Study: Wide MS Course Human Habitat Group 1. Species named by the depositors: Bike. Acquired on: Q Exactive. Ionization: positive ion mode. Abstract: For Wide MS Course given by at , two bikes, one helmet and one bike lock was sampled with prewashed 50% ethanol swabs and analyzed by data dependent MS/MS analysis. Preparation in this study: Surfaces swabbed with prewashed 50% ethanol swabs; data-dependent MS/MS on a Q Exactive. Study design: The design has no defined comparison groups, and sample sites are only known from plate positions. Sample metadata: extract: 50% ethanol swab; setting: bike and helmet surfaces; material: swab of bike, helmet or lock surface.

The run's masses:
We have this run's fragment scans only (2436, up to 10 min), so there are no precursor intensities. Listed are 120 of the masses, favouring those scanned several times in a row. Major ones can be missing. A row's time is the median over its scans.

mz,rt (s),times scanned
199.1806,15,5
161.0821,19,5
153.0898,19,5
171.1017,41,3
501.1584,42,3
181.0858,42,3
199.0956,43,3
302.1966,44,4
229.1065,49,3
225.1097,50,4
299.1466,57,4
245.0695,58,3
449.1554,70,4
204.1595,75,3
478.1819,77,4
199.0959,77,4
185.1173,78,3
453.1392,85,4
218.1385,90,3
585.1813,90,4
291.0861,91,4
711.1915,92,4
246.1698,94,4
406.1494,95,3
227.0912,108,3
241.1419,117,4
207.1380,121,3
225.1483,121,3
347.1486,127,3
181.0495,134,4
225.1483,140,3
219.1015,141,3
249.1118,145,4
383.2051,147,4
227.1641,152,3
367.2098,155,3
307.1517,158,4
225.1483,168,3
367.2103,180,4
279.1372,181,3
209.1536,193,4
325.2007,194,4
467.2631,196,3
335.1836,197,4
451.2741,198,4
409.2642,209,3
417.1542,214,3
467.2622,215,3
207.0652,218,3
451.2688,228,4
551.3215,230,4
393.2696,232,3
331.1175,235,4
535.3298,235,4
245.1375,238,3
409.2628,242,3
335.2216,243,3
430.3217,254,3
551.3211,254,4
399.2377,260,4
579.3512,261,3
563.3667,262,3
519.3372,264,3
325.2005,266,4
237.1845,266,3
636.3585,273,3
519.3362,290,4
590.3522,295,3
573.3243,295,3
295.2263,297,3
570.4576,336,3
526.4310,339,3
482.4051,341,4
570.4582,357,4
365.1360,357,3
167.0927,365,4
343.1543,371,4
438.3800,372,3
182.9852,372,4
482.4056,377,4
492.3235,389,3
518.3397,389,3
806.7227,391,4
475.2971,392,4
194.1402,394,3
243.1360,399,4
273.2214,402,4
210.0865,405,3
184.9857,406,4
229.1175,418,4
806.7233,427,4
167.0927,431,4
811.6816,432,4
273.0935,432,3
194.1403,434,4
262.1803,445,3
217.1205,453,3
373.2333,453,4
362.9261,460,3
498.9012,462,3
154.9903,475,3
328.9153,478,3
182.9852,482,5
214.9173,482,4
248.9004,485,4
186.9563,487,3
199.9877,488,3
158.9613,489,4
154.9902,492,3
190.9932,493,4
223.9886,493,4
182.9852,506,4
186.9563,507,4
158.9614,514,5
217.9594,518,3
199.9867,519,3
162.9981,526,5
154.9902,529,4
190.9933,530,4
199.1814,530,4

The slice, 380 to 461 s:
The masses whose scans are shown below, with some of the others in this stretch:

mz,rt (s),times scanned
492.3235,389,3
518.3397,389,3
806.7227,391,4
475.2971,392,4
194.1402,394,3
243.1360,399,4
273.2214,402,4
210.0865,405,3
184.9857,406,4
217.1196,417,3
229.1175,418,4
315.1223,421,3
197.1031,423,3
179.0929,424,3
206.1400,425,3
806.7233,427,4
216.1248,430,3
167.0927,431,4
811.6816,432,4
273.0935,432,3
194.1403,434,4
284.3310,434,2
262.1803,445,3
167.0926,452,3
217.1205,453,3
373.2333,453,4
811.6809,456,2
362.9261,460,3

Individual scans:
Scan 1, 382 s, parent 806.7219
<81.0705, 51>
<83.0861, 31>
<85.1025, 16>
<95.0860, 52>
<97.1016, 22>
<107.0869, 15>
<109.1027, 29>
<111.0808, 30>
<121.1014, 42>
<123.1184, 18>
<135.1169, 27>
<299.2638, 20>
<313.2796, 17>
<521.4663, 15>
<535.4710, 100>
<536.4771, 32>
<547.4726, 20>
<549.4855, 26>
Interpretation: Level 3: TG 47:2 | C50H92O6 | [M+NH4]+. Sum composition; the individual chains are not resolved.
Peak formulas, by exact mass: 81.0705 C6H9+; 83.0861 C6H11+; 95.0860 C7H11+; 97.1016 C7H13+; 111.0808 C7H11O+; 135.1169 C10H15+; 535.4710 C34H63O4+; 547.4726 C35H63O4+

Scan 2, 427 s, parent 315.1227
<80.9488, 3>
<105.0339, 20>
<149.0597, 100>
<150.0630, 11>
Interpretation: [M+H]+ of C18H18O5; probably Diethylene glycol dibenzoate, O=C(OCCOCCOC(=O)c1ccccc1)c1ccccc1 or a near isomer. (p = 0.89).
Candidates for C18H18O5 [M+H]+, with the chance of each: Diethylene glycol dibenzoate, O=C(OCCOCCOC(=O)c1ccccc1)c1ccccc1 (0.42); none of these (0.58)
Peak formulas, by exact mass: 105.0339 C7H5O+; 149.0597 C9H9O2+

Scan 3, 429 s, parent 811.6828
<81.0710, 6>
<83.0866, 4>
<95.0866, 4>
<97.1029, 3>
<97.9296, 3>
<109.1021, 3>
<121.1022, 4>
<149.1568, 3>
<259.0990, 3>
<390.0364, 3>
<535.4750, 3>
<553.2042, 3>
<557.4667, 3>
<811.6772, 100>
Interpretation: Tentative composition C52H91O6+. A better scan would help confirm this.

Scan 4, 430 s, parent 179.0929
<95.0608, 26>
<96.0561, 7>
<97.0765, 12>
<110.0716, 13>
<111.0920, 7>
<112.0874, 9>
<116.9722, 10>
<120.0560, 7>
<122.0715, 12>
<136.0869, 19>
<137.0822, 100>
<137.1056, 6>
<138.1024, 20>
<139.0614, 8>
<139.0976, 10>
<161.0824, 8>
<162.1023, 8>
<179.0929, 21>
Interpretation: C8H11N4O+; most likely C8H10N4O as [M+H]+. No structure assigned. (p = 0.83).
Peak formulas, by exact mass: 95.0608 C5H7N2+ loss of C3H4N2O; 96.0561 C4H6N3+ loss of C4H5NO; 97.0765 C5H9N2+ loss of C3H2N2O; 110.0716 C5H8N3+ loss of C3H3NO; 111.0920 C6H11N2+ loss of C2N2O; 112.0874 C5H10N3+ loss of C3HNO; 120.0560 C6H6N3+ loss of C2H5NO; 122.0715 C6H8N3+ loss of C2H3NO; 136.0869 C7H10N3+ loss of HNCO; 137.0822 C6H9N4+ loss of C2H2O; 139.0614 C5H7N4O+ loss of C3H4; 161.0824 C8H9N4+ loss of H2O; 179.0929 C8H11N4O+ precursor

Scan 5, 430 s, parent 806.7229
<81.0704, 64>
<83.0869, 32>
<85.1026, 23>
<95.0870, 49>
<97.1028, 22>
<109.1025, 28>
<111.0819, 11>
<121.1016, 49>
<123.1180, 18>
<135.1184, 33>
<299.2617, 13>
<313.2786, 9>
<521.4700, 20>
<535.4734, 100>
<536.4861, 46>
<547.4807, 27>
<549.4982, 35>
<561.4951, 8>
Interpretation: Small ions: 81.0704 C6H9+. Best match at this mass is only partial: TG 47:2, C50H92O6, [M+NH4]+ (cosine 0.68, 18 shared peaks).

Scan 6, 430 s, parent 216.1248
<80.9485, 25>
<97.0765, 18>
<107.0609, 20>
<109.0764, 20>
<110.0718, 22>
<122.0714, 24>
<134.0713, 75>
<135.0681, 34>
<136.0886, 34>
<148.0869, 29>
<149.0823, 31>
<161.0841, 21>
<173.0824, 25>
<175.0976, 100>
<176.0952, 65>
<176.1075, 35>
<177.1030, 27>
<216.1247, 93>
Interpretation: Tentative composition C11H14N5+. The call may need more than this one scan.

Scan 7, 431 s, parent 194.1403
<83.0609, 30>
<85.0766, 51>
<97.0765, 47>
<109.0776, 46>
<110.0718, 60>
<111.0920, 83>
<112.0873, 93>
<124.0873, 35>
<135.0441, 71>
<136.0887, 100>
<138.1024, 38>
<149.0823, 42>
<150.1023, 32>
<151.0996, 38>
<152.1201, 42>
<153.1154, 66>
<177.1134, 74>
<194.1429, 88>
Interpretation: Mass differences fit NH3 to 177.1134, C2H7N to 149.0823. Small ions: 150.1023 C8H12N3+, 149.0823 C7H9N4+, 138.1024 C7H12N3+, 124.0873 C6H10N3+, 111.0920 C6H11N2+, 97.0765 C5H9N2+, 85.0766 C4H9N2+, 83.0609 C4H7N2+.

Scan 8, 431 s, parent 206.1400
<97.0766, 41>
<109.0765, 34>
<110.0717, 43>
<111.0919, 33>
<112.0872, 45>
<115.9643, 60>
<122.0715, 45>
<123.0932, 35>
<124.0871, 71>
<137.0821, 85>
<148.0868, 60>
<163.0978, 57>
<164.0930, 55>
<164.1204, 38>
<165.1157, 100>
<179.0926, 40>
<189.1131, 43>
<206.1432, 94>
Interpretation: Mass differences fit NH3 to 189.1131, C3H6 to 164.0930. Small ions: 164.0930 C7H10N5+, 163.0978 C8H11N4+, 148.0868 C8H10N3+, 137.0821 C6H9N4+, 124.0871 C6H10N3+, 122.0715 C6H8N3+, 112.0872 C5H10N3+, 111.0919 C6H11N2+, 109.0765 C6H9N2+, 97.0766 C5H9N2+.

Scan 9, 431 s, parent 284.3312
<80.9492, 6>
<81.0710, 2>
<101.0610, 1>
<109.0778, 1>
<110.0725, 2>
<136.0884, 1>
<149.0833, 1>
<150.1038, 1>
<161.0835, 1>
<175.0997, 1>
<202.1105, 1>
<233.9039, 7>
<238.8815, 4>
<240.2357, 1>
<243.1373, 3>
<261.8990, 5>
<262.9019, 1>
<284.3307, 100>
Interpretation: Ion formula C19H42N+; adduct and structure open. A better scan would help confirm this.

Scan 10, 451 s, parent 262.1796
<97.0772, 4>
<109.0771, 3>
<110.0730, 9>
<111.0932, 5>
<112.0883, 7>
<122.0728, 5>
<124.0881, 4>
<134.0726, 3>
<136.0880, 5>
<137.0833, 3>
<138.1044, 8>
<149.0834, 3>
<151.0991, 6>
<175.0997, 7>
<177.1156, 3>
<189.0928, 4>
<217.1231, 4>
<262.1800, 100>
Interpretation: Ion formula C16H24NO2+; adduct and structure open. (p = 0.90).
Peak formulas, by exact mass: 122.0728 C8H10O+•; 134.0726 C9H10O+•; 136.0880 C9H12O+•; 137.0833 C8H11NO+•; 149.0834 C9H11NO+•; 151.0991 C9H13NO+•; 175.0997 C11H13NO+•; 177.1156 C11H15NO+•; 217.1231 C14H17O2+ loss of C2H7N; 262.1800 C16H24NO2+ precursor

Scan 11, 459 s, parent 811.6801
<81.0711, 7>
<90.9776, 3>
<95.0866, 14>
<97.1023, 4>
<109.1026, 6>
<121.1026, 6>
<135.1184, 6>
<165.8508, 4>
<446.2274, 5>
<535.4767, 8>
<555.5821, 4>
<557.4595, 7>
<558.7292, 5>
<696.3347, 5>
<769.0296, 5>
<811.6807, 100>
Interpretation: Tentative composition C52H91O6+.

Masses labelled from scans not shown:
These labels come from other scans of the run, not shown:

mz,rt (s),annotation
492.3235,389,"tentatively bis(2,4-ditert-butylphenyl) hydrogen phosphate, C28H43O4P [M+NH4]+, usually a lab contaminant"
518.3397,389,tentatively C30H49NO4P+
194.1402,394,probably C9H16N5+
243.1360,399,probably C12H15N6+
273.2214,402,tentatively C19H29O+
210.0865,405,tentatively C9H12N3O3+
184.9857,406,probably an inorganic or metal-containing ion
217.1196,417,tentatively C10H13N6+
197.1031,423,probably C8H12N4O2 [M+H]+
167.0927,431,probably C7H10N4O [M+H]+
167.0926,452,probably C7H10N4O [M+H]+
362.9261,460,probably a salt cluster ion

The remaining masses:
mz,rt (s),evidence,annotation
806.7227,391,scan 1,"TG 47:2, C50H92O6 [M+NH4]+"
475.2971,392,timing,"probably [M+H]+ of the molecule that gives 492.3235 (C28H43O4P), usually a lab contaminant"
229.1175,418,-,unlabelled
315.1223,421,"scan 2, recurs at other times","likely Diethylene glycol dibenzoate or an isomer, C18H18O5 [M+H]+, usually a lab contaminant (perhaps background, or a peak's tail)"
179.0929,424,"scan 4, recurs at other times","probably C8H10N4O [M+H]+ (perhaps background, or a peak's tail)"
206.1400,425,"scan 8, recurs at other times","unlabelled (perhaps background, or a peak's tail)"
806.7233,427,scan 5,unlabelled
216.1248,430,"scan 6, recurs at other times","tentatively C11H14N5+ (perhaps background, or a peak's tail)"
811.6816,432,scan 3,tentatively C52H91O6+
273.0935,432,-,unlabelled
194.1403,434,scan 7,unlabelled
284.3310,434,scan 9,probably C19H42N+
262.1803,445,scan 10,C16H24NO2+
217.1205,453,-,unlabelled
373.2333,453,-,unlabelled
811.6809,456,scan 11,tentatively C52H91O6+

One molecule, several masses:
- At 389 s, 2 masses probably come from one molecule, tentatively bis(2,4-ditert-butylphenyl) hydrogen phosphate (C28H43O4P), usually a lab contaminant: 492.3235 [M+NH4]+ and 475.2971 [M+H]+.